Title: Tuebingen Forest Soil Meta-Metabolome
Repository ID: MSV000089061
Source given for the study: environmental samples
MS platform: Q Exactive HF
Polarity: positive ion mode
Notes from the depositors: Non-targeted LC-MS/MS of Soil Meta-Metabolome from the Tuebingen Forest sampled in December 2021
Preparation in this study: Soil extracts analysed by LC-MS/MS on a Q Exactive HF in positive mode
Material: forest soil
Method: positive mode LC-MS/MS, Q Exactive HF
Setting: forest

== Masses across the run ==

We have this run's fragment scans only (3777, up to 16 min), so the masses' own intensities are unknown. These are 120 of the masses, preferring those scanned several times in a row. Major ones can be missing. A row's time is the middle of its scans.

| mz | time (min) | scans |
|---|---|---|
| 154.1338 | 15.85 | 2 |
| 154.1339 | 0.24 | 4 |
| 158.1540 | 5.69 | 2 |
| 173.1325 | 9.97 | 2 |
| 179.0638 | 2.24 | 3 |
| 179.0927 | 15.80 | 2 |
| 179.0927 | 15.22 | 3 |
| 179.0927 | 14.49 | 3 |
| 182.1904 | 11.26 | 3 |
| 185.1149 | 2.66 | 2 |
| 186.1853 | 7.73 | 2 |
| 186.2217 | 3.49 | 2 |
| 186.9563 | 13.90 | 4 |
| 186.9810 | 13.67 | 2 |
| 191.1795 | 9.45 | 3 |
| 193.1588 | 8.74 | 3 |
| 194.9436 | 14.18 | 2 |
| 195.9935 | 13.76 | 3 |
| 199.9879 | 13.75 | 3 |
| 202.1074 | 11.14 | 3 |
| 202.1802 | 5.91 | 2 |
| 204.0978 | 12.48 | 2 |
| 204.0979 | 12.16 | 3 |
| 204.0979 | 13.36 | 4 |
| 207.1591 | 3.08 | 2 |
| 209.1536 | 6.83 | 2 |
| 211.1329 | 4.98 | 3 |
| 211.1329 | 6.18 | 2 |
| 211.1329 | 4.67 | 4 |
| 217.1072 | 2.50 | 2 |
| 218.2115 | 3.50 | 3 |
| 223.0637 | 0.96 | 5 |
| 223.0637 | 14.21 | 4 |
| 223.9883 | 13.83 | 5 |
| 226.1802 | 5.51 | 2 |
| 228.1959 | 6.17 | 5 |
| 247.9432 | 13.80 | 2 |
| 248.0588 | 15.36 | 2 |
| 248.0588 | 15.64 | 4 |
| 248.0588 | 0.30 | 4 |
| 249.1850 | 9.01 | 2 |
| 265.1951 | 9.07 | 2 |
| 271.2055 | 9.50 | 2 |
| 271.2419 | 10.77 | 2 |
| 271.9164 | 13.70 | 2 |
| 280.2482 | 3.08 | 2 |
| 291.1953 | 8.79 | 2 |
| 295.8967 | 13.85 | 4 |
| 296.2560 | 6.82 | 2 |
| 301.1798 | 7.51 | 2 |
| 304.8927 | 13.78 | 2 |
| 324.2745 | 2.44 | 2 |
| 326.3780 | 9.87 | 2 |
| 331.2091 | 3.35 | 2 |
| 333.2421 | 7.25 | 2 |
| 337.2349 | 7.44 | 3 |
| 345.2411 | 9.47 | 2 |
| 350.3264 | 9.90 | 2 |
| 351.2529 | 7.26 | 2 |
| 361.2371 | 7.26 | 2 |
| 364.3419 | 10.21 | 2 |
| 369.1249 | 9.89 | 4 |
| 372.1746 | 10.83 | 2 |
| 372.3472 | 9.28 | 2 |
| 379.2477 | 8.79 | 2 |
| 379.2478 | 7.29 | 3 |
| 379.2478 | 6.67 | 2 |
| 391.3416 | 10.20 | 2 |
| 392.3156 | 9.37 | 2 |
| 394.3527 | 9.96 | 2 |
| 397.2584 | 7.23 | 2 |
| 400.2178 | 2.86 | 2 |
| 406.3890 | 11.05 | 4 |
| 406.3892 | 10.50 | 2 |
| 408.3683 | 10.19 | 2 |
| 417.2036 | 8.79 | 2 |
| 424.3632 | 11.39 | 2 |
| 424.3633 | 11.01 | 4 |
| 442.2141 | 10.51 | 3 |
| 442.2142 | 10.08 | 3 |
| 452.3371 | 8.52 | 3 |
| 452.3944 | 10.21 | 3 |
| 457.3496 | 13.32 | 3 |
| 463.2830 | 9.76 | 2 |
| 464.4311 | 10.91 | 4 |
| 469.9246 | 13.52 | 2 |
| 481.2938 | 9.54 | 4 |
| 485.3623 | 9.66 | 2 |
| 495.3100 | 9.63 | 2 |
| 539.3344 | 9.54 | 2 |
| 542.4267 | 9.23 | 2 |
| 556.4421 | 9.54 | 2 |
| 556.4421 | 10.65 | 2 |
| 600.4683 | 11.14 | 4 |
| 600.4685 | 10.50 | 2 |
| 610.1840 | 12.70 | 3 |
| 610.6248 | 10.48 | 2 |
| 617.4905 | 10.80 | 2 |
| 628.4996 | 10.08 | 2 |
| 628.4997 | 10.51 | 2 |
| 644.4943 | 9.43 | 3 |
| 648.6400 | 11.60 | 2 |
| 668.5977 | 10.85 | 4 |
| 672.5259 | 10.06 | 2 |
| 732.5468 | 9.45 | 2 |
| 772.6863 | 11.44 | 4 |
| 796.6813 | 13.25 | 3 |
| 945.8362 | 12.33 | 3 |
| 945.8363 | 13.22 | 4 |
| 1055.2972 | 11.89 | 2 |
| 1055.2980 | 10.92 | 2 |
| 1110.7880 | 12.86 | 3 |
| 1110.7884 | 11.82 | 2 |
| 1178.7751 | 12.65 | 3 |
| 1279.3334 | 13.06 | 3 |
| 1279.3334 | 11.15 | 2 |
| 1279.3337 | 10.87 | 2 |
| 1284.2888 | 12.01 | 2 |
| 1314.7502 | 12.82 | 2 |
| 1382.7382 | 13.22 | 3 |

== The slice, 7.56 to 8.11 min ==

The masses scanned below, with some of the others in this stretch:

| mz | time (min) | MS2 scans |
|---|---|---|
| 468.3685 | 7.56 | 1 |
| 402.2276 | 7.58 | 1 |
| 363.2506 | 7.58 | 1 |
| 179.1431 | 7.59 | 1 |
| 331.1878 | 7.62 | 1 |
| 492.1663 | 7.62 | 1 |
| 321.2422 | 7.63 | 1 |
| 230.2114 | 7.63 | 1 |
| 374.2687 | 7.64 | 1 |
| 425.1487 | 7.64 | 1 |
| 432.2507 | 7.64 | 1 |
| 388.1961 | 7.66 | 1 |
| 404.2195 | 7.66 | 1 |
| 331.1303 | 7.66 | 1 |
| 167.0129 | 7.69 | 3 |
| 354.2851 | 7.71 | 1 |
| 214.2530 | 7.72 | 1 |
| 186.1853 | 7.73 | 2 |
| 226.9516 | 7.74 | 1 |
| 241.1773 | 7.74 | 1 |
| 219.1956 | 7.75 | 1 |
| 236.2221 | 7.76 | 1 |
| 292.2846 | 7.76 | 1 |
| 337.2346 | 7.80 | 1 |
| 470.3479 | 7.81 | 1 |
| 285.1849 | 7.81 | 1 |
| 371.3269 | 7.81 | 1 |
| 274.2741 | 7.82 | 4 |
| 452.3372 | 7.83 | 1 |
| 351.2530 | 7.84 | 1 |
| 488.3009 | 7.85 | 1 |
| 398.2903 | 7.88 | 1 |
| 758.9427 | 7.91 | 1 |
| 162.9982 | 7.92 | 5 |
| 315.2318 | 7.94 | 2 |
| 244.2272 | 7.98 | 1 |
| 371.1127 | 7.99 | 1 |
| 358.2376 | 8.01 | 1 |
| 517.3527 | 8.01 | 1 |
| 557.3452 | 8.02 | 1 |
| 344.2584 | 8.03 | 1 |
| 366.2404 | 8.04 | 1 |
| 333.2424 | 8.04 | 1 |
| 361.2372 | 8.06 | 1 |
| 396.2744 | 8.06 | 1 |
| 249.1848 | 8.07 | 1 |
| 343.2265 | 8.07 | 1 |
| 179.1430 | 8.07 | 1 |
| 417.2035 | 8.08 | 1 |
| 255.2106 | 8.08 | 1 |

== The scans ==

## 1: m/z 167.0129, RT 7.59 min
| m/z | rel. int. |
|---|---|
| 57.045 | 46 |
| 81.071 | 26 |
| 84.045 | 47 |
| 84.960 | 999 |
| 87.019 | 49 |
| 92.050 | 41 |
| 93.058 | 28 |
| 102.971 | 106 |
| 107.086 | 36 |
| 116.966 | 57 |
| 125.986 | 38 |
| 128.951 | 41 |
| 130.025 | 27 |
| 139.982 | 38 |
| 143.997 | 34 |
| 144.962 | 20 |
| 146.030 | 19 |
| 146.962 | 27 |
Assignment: Likely inorganic or metal-containing ion. This scan alone may not settle the call. (p = 0.78)

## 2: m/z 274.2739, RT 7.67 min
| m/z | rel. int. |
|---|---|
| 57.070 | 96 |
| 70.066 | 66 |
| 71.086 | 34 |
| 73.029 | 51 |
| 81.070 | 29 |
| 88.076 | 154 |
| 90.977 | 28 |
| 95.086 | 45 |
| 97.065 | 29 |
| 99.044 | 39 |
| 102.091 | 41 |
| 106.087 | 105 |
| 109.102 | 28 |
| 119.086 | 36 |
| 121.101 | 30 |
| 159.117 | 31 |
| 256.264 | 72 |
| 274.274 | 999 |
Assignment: Composition C16H36NO2+; not identified further. (p = 1.00).
Fragment ions:
  m/z 57.070 C4H9+
  m/z 71.086 C5H11+
  m/z 73.029 C3H5O2+
  m/z 81.070 C6H9+
  m/z 95.086 C7H11+
  m/z 97.065 C6H9O+
  m/z 109.102 C8H13+
  m/z 121.101 C9H13+
  m/z 256.264 C16H34NO+ (loss of H2O)
  m/z 274.274 precursor

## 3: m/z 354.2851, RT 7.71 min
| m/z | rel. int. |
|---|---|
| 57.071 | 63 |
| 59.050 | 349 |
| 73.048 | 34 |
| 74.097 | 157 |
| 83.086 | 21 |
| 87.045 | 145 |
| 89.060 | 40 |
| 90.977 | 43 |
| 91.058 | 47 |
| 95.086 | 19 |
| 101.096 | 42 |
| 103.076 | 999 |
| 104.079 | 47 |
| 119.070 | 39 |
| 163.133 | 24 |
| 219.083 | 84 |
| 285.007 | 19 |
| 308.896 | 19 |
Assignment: Likely formula C17H36O6 ([M+NH4]+, ion C17H40NO6+). (p = 0.92). Class: Organooxygen compounds.
Fragment ions:
  m/z 57.071 C4H9+
  m/z 59.050 C3H7O+
  m/z 87.045 C4H7O2+
  m/z 101.096 C6H13O+
  m/z 103.076 C5H11O2+
Ranked candidates for C17H36O6 [M+NH4]+:
  CCCCOCCOCCOCOCCOCCOCCCC 0.42
  something else 0.58

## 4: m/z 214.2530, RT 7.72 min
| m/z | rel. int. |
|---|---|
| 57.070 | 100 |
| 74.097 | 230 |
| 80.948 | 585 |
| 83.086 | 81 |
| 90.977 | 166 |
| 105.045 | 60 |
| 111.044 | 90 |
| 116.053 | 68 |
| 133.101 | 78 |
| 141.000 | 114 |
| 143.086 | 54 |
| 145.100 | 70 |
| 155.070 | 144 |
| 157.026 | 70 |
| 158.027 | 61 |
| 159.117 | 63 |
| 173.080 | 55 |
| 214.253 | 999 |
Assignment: Likely formula C14H31N ([M+H]+, ion C14H32N+).

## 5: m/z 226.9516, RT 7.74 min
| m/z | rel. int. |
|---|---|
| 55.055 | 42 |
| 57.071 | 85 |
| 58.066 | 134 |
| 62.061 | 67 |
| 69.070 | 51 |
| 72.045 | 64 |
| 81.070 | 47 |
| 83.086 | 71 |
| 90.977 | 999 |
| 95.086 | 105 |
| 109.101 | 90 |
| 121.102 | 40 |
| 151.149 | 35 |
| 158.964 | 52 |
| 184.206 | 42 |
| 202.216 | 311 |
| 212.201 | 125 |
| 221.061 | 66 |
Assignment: Likely salt cluster ion. This scan alone may not settle the call. (p = 0.95)

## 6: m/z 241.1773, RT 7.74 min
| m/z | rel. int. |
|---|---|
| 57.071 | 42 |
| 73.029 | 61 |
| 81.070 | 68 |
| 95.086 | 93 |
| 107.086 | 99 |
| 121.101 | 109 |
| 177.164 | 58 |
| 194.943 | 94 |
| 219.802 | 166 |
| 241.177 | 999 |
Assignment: Ion formula probably C12H26NaO3+. (p = 0.73).
Fragment ions:
  m/z 57.071 C4H9+
  m/z 73.029 C3H5O2+
  m/z 81.070 C6H9+
  m/z 95.086 C7H11+
  m/z 107.086 C8H11+
  m/z 121.101 C9H13+
  m/z 241.177 precursor

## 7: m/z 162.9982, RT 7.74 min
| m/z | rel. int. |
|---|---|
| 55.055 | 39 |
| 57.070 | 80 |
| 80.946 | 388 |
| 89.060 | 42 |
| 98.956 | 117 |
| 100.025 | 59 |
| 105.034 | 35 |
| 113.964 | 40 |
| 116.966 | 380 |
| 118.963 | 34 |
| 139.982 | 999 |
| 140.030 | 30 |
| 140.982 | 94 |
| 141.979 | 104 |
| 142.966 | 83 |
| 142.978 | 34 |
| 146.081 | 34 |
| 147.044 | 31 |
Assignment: Likely inorganic or metal-containing ion. (p = 0.80)

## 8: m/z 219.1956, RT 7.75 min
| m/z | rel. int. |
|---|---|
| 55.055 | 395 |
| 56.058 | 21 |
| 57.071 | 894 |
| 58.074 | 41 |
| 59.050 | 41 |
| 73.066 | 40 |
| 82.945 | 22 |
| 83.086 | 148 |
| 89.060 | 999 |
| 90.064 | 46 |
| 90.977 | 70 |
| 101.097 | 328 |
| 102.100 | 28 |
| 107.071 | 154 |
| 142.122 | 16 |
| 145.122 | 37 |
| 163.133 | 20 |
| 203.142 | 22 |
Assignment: [M+H]+ of C12H26O3, probably 1-[2-(2-butoxyethoxy)ethoxy]butane, CCCCOCCOCCOCCCC. (p = 0.71). Class: Organooxygen compounds.
Fragment ions:
  m/z 55.055 C4H7+
  m/z 57.071 C4H9+ (piece *CCCC)
  m/z 59.050 C3H7O+
  m/z 73.066 C4H9O+ (piece *OCCCC)
  m/z 83.086 C6H11+
  m/z 101.097 C6H13O+ (piece *CCOCCCC)
  m/z 107.071 C4H11O3+
Ranked candidates for C12H26O3 [M+H]+:
  1-[2-(2-butoxyethoxy)ethoxy]butane, CCCCOCCOCCOCCCC 0.71
  something else 0.29

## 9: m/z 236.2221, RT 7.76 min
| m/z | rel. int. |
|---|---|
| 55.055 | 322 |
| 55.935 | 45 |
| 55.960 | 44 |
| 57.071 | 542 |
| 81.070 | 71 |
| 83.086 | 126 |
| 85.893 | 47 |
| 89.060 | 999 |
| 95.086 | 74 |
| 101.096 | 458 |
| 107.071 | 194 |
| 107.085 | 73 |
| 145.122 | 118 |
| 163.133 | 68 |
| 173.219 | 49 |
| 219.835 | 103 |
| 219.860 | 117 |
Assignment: Comes out with scan 8, and together they fit one molecule, C12H26O3, as [M+H]+ there and [M+NH4]+ here. [M+NH4]+ of C12H26O3, probably 1-[2-(2-butoxyethoxy)ethoxy]butane, CCCCOCCOCCOCCCC. (p = 0.74). Class: Organooxygen compounds.
Fragment ions:
  m/z 55.055 C4H7+
  m/z 57.071 C4H9+ (piece *CCCC)
  m/z 81.070 C6H9+
  m/z 83.086 C6H11+
  m/z 95.086 C7H11+
  m/z 101.096 C6H13O+ (piece *CCOCCCC)
  m/z 107.071 C4H11O3+
  m/z 107.085 C8H11+
  m/z 163.133 C8H19O3+ (piece *OCCOCCOCCCC)
Ranked candidates for C12H26O3 [M+NH4]+:
  1-[2-(2-butoxyethoxy)ethoxy]butane, CCCCOCCOCCOCCCC 0.74
  something else 0.26

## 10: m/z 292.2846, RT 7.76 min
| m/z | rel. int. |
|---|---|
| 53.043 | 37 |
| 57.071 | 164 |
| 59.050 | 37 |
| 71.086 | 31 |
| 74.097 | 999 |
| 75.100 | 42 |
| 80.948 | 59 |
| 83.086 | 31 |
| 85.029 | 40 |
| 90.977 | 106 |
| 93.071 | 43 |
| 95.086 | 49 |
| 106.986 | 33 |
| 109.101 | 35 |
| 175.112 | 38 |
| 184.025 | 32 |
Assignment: Ion formula probably C16H38NO3+. (p = 0.63).
Fragment ions:
  m/z 57.071 C4H9+
  m/z 74.097 C4H12N+
  m/z 93.071 C7H9+
  m/z 95.086 C7H11+

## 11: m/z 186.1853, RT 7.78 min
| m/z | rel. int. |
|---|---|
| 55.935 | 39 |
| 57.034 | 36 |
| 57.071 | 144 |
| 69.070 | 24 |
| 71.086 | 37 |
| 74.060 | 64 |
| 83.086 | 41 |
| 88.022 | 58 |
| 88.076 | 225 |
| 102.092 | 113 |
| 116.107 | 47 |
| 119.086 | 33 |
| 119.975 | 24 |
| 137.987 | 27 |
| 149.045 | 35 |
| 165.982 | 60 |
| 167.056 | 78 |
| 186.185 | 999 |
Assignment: Likely formula C11H23NO ([M+H]+, ion C11H24NO+). (p = 0.86).
Fragment ions:
  m/z 57.034 C3H5O+
  m/z 57.071 C4H9+
  m/z 69.070 C5H9+
  m/z 71.086 C5H11+
  m/z 74.060 C3H8NO+
  m/z 83.086 C6H11+
  m/z 88.076 C4H10NO+ (loss of C7H14)
  m/z 102.092 C5H12NO+ (loss of C6H12)
  m/z 116.107 C6H14NO+ (loss of C5H10)
  m/z 186.185 precursor
Ranked candidates for C11H23NO [M+H]+:
  undecanamide, CCCCCCCCCCC(N)=O 0.37
  something else 0.63

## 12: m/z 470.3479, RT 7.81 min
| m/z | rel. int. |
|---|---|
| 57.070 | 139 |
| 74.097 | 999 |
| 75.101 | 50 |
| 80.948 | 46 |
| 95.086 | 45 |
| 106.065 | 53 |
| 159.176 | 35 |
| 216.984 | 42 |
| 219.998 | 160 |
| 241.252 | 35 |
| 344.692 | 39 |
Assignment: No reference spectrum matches. Ranked ion formulas (unconfirmed): C26H48NO6+ 0.72. If C26H48NO6+: fragments: 106.065 C7H8N+, 95.086 C7H11+, 74.097 C4H12N+, 57.070 C4H9+.

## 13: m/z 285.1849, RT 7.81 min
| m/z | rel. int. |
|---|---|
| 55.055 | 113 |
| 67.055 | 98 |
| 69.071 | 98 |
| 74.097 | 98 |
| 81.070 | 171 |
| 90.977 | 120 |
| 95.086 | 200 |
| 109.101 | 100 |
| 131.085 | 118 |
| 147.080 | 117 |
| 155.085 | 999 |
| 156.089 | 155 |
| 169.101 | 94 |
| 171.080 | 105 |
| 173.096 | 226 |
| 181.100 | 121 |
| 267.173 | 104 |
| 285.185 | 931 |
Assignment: Composition C19H25O2+; not identified further. (p = 1.00).
Fragment ions:
  m/z 55.055 C4H7+
  m/z 67.055 C5H7+
  m/z 69.071 C5H9+
  m/z 81.070 C6H9+
  m/z 95.086 C7H11+
  m/z 109.101 C8H13+
  m/z 131.085 C10H11+
  m/z 147.080 C10H11O+
  m/z 155.085 C12H11+
  m/z 169.101 C13H13+
  m/z 171.080 C12H11O+
  m/z 173.096 C12H13O+
  m/z 285.185 precursor

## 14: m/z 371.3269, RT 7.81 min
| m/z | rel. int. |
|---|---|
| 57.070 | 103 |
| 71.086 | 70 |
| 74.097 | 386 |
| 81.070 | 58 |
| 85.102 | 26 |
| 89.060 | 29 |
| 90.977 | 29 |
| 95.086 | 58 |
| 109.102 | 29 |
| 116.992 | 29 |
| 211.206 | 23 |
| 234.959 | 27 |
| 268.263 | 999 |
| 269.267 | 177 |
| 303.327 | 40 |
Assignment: Level 3: C21H43N2O3 | [M]+ | Myristamidopropyl betaine or isomer | CCCCCCCCCCCCCC(=O)NCCC[N+](C)(C)CC(=O)O Branching and double-bond position are not determined by this spectrum.
Fragment ions:
  m/z 57.070 C4H9+
  m/z 71.086 C5H11+
  m/z 81.070 C6H9+
  m/z 85.102 C6H13+
  m/z 95.086 C7H11+
  m/z 109.102 C8H13+
  m/z 268.263 C17H34NO+

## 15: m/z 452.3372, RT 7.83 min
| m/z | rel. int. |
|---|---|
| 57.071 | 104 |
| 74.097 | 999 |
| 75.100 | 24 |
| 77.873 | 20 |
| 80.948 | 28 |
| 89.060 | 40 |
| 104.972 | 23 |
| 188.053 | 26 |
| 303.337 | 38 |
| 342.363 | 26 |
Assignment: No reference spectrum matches. Ranked ion formulas (unconfirmed): C26H46NO5+ 0.67. If right, neutral C26H45NO5, [M+H]+. If C26H46NO5+: assigned product ions: 74.097 C4H12N+, 57.071 C4H9+.

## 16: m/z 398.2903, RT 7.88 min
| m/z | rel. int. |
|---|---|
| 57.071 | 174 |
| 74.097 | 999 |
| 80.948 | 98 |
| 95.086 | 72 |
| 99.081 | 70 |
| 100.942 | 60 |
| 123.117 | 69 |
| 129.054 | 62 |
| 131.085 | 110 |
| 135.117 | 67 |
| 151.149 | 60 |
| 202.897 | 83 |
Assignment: Composition C22H40NO5+; not identified further. (p = 0.98).
Fragment ions:
  m/z 57.071 C4H9+
  m/z 74.097 C4H12N+
  m/z 95.086 C7H11+
  m/z 99.081 C6H11O+
  m/z 123.117 C9H15+
  m/z 135.117 C10H15+
  m/z 151.149 C11H19+

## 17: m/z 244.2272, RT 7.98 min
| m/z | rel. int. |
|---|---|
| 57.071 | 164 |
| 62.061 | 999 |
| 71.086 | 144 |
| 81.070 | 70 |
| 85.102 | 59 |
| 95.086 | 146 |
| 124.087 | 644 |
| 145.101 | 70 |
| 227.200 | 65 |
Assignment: Lipid: NAE 12:0 (C14H29NO2, [M+H]+). The spectrum gives chain length, not branching or attachment site.
Fragment ions:
  m/z 57.071 C4H9+
  m/z 62.061 C2H8NO+
  m/z 71.086 C5H11+
  m/z 81.070 C6H9+
  m/z 85.102 C6H13+
  m/z 95.086 C7H11+

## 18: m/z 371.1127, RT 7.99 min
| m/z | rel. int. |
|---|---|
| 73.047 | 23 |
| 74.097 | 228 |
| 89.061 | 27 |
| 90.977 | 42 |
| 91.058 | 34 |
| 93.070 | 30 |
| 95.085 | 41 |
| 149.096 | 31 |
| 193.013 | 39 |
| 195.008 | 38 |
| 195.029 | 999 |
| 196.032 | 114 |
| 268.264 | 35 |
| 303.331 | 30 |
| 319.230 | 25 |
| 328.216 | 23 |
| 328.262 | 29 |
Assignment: Ion formula probably C20H19O7+. (p = 0.81).
Fragment ions:
  m/z 95.085 C7H11+
  m/z 195.029 C9H7O5+

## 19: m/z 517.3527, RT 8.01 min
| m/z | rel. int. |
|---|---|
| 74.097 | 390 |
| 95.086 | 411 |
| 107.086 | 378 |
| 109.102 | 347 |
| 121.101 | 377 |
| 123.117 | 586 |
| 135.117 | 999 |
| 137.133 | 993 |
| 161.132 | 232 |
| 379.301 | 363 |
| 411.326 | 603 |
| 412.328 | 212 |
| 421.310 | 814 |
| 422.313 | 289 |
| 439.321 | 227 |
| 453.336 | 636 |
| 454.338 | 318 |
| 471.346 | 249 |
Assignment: Likely formula C31H48O6 ([M+H]+, ion C31H49O6+). (p = 0.96).
Fragment ions:
  m/z 95.086 C7H11+
  m/z 107.086 C8H11+
  m/z 109.102 C8H13+
  m/z 121.101 C9H13+
  m/z 123.117 C9H15+
  m/z 135.117 C10H15+
  m/z 137.133 C10H17+
  m/z 161.132 C12H17+
  m/z 379.301 C27H39O+
  m/z 411.326 C28H43O2+
  m/z 421.310 C29H41O2+
  m/z 439.321 C29H43O3+ (loss of C2H6O3)
  m/z 453.336 C30H45O3+ (loss of CH2O2 + H2O)

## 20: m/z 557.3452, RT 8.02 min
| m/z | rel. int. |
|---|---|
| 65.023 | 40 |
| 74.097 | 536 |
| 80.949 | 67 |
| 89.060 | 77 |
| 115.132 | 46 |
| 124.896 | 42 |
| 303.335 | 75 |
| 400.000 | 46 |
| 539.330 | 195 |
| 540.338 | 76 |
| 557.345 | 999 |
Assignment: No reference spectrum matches. No confident formula. Low-mass fragments fit 89.060 C4H9O2+, 74.097 C4H12N+.

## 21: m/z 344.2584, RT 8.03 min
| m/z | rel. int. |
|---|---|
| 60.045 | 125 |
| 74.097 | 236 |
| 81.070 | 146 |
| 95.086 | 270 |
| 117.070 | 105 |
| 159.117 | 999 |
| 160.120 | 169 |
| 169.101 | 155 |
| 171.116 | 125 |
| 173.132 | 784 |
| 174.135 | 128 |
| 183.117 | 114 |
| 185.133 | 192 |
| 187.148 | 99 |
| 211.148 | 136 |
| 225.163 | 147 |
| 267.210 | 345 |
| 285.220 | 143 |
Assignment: Likely formula C22H33NO2 ([M+H]+, ion C22H34NO2+). (p = 0.95). Class: Prenol lipids.
Fragment ions:
  m/z 60.045 C2H6NO+
  m/z 74.097 C4H12N+
  m/z 81.070 C6H9+
  m/z 95.086 C7H11+
  m/z 117.070 C9H9+
  m/z 159.117 C12H15+
  m/z 169.101 C13H13+
  m/z 171.116 C13H15+
  m/z 173.132 C13H17+
  m/z 183.117 C14H15+
  m/z 185.133 C14H17+
  m/z 187.148 C14H19+

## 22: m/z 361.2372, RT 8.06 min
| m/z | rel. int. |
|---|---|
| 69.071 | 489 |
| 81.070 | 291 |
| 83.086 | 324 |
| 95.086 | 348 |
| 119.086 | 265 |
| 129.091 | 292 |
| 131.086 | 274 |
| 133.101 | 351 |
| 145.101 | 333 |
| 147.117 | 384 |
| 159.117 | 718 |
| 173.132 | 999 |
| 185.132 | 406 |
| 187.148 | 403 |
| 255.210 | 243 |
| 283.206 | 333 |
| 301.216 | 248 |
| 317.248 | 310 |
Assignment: Composition C22H33O4+; not identified further. (p = 0.99).
Fragment ions:
  m/z 69.071 C5H9+
  m/z 81.070 C6H9+
  m/z 83.086 C6H11+
  m/z 95.086 C7H11+
  m/z 119.086 C9H11+
  m/z 129.091 C7H13O2+
  m/z 131.086 C10H11+
  m/z 133.101 C10H13+
  m/z 145.101 C11H13+
  m/z 147.117 C11H15+
  m/z 159.117 C12H15+
  m/z 173.132 C13H17+
  m/z 185.132 C14H17+
  m/z 187.148 C14H19+
  m/z 255.210 C19H27+
  m/z 283.206 C20H27O+ (loss of C2H6O3)
  m/z 317.248 C21H33O2+ (loss of CO2)

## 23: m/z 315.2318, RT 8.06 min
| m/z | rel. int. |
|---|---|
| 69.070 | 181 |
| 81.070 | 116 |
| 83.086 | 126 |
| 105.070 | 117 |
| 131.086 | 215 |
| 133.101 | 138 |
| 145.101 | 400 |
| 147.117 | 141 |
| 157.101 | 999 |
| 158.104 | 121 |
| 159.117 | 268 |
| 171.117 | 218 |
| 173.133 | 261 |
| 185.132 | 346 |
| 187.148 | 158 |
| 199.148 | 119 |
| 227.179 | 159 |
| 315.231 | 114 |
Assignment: Composition C21H31O2+; not identified further. (p = 1.00).
Fragment ions:
  m/z 69.070 C5H9+
  m/z 81.070 C6H9+
  m/z 83.086 C6H11+
  m/z 105.070 C8H9+
  m/z 131.086 C10H11+
  m/z 133.101 C10H13+
  m/z 145.101 C11H13+
  m/z 147.117 C11H15+
  m/z 157.101 C12H13+
  m/z 159.117 C12H15+
  m/z 171.117 C13H15+
  m/z 173.133 C13H17+
  m/z 185.132 C14H17+
  m/z 187.148 C14H19+
  m/z 199.148 C15H19+
  m/z 227.179 C17H23+ (loss of C4H8O2)
  m/z 315.231 precursor

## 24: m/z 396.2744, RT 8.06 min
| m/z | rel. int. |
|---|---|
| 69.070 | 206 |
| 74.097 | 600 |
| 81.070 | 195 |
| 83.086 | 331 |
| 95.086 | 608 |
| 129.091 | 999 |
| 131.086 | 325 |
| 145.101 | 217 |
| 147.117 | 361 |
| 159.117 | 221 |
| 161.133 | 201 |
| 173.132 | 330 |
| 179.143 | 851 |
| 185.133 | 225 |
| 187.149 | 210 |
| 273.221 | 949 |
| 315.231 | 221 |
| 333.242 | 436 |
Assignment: Composition C22H38NO5+; not identified further. (p = 0.99).
Fragment ions:
  m/z 69.070 C5H9+
  m/z 81.070 C6H9+
  m/z 83.086 C6H11+
  m/z 95.086 C7H11+
  m/z 129.091 C7H13O2+
  m/z 131.086 C10H11+
  m/z 145.101 C11H13+
  m/z 147.117 C11H15+
  m/z 159.117 C12H15+
  m/z 161.133 C12H17+
  m/z 173.132 C13H17+
  m/z 179.143 C12H19O+
  m/z 185.133 C14H17+
  m/z 187.149 C14H19+
  m/z 273.221 C19H29O+

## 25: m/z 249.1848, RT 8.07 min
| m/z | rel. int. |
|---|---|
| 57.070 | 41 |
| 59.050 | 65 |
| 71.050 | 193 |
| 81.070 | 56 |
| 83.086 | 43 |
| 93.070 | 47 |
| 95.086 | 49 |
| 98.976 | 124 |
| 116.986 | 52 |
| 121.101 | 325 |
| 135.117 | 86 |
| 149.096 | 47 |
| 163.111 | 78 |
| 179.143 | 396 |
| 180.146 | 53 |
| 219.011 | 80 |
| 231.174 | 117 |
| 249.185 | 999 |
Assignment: Composition C16H25O2+; not identified further. (p = 0.99).
Fragment ions:
  m/z 57.070 C4H9+
  m/z 59.050 C3H7O+
  m/z 71.050 C4H7O+
  m/z 81.070 C6H9+
  m/z 83.086 C6H11+
  m/z 93.070 C7H9+
  m/z 95.086 C7H11+
  m/z 121.101 C9H13+
  m/z 135.117 C10H15+
  m/z 149.096 C10H13O+
  m/z 179.143 C12H19O+ (loss of C4H6O)
  m/z 231.174 C16H23O+ (loss of H2O)
  m/z 249.185 precursor

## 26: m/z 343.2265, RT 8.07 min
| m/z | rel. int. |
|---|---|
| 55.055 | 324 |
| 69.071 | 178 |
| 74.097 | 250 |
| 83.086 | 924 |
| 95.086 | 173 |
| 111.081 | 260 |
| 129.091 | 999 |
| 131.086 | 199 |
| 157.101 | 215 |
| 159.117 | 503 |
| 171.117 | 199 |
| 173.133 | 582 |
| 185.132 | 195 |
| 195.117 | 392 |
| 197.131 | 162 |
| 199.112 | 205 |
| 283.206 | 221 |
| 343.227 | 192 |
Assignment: Composition C22H31O3+; not identified further. (p = 1.00).
Fragment ions:
  m/z 55.055 C4H7+
  m/z 69.071 C5H9+
  m/z 83.086 C6H11+
  m/z 95.086 C7H11+
  m/z 111.081 C7H11O+
  m/z 129.091 C7H13O2+
  m/z 131.086 C10H11+
  m/z 157.101 C12H13+
  m/z 159.117 C12H15+
  m/z 171.117 C13H15+
  m/z 173.133 C13H17+
  m/z 185.132 C14H17+
  m/z 195.117 C15H15+
  m/z 199.112 C14H15O+
  m/z 283.206 C20H27O+ (loss of C2H4O2)
  m/z 343.227 precursor

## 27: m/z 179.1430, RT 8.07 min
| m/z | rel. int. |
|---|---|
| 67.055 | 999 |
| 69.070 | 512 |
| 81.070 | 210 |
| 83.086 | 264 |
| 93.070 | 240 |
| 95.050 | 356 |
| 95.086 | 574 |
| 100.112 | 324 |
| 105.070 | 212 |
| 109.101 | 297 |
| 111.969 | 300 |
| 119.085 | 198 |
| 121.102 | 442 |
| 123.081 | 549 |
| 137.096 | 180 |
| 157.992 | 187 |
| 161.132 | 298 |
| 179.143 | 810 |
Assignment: Composition C12H19O+; not identified further. (p = 1.00).
Fragment ions:
  m/z 67.055 C5H7+
  m/z 69.070 C5H9+
  m/z 81.070 C6H9+ (loss of C6H10O)
  m/z 83.086 C6H11+ (loss of C6H8O)
  m/z 93.070 C7H9+ (loss of C5H10O)
  m/z 95.050 C6H7O+ (loss of C6H12)
  m/z 95.086 C7H11+ (loss of C5H8O)
  m/z 105.070 C8H9+ (loss of C4H10O)
  m/z 109.101 C8H13+ (loss of C4H6O)
  m/z 119.085 C9H11+ (loss of C3H8O)
  m/z 121.102 C9H13+ (loss of C3H6O)
  m/z 123.081 C8H11O+ (loss of C4H8)
  m/z 137.096 C9H13O+ (loss of C3H6)
  m/z 161.132 C12H17+ (loss of H2O)
  m/z 179.143 precursor

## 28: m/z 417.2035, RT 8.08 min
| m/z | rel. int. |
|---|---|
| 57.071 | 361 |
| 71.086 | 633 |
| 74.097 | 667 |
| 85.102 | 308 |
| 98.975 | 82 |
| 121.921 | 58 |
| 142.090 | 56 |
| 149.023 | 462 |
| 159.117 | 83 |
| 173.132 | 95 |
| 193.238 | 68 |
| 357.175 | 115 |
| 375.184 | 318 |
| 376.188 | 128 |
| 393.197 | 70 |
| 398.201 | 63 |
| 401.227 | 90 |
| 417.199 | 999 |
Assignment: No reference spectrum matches. No confident formula. Low-mass fragments fit 173.132 C13H17+, 159.117 C12H15+, 85.102 C6H13+, 74.097 C4H12N+, 71.086 C5H11+.

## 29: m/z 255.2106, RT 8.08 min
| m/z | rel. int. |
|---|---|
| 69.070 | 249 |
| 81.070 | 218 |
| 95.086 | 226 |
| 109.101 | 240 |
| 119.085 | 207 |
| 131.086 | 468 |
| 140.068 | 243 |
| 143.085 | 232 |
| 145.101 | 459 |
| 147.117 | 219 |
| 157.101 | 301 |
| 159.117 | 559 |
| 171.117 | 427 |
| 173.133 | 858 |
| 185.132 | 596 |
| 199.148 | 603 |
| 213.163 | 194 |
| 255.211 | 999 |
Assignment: Composition C19H27+; not identified further. (p = 1.00).
Fragment ions:
  m/z 69.070 C5H9+
  m/z 81.070 C6H9+
  m/z 95.086 C7H11+
  m/z 109.101 C8H13+
  m/z 119.085 C9H11+
  m/z 131.086 C10H11+
  m/z 143.085 C11H11+
  m/z 145.101 C11H13+
  m/z 147.117 C11H15+
  m/z 157.101 C12H13+ (loss of C7H14)
  m/z 159.117 C12H15+ (loss of C7H12)
  m/z 171.117 C13H15+ (loss of C6H12)
  m/z 173.133 C13H17+ (loss of C6H10)
  m/z 185.132 C14H17+ (loss of C5H10)
  m/z 199.148 C15H19+ (loss of C4H8)
  m/z 213.163 C16H21+ (loss of C3H6)
  m/z 255.211 precursor

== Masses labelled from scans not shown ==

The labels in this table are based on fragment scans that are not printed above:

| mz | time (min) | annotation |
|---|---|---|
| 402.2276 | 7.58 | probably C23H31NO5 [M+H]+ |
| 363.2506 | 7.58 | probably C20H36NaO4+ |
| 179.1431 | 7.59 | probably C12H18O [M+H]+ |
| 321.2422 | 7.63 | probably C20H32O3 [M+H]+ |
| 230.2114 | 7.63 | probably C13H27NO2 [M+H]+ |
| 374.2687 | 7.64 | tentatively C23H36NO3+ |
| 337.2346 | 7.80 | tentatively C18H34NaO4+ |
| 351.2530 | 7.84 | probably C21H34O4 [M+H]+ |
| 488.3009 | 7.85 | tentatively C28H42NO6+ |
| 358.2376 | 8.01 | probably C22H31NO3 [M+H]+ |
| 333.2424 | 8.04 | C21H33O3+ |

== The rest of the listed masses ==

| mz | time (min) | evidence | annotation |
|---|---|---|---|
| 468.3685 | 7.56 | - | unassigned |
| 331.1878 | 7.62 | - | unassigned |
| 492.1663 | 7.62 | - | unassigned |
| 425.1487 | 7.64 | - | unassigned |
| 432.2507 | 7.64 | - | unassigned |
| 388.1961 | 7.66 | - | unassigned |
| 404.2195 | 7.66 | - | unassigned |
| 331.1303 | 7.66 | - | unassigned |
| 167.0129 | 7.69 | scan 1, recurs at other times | probably an inorganic or metal-containing ion (perhaps background, or a peak's tail) |
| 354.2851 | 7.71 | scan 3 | probably C17H36O6 [M+NH4]+ |
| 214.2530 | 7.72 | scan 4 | probably C14H31N [M+H]+ |
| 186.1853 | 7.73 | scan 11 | probably C11H23NO [M+H]+ |
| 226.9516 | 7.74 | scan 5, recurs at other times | probably a salt cluster ion (perhaps background, or a peak's tail) |
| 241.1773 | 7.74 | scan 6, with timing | probably [M+Na]+ of the molecule that gives 219.1956 (likely 1-[2-(2-butoxyethoxy)ethoxy]butane), usually a lab contaminant |
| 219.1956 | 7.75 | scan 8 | likely 1-[2-(2-butoxyethoxy)ethoxy]butane, C12H26O3 [M+H]+, usually a lab contaminant |
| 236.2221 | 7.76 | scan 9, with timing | probably [M+NH4]+ of the molecule that gives 219.1956 (likely 1-[2-(2-butoxyethoxy)ethoxy]butane), usually a lab contaminant |
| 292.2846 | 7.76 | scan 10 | tentatively C16H38NO3+ |
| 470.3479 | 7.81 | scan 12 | unassigned |
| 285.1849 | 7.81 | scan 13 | C19H25O2+ |
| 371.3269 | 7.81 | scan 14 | tentatively Myristamidopropyl betaine or an isomer, C21H43N2O3 [M]+, usually a lab contaminant |
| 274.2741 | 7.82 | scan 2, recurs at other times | C16H36NO2+ (perhaps background, or a peak's tail) |
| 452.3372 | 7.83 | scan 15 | unassigned |
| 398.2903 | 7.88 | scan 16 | C22H40NO5+ |
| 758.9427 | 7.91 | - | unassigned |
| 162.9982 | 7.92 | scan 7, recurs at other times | probably an inorganic or metal-containing ion (perhaps background, or a peak's tail) |
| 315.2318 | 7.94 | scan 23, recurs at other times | C21H31O2+ (perhaps background, or a peak's tail) |
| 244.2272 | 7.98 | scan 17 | NAE 12:0, C14H29NO2 [M+H]+ |
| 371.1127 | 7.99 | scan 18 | tentatively C20H19O7+ |
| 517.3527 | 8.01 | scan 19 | probably C31H48O6 [M+H]+ |
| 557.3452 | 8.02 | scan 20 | unassigned |
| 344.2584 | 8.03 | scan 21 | probably C22H33NO2 [M+H]+ |
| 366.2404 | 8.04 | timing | probably [M+Na]+ of the molecule that gives 344.2584 (C22H33NO2) |
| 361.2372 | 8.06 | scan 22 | C22H33O4+ |
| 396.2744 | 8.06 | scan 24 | C22H38NO5+ |
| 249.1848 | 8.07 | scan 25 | C16H25O2+ |
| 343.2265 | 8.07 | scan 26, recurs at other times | C22H31O3+ (perhaps background, or a peak's tail) |
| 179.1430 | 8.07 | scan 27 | C12H19O+ |
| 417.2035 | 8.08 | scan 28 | unassigned |
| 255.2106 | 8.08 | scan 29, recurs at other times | C19H27+ (perhaps background, or a peak's tail) |

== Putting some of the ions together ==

- At 7.75 min, 3 masses probably come from one molecule, likely 1-[2-(2-butoxyethoxy)ethoxy]butane (C12H26O3), usually a lab contaminant: 219.1956 [M+H]+, 241.1773 [M+Na]+ and 236.2221 [M+NH4]+.
- At 8.03 min, 2 masses probably come from one molecule, C22H33NO2: 344.2584 [M+H]+ and 366.2404 [M+Na]+.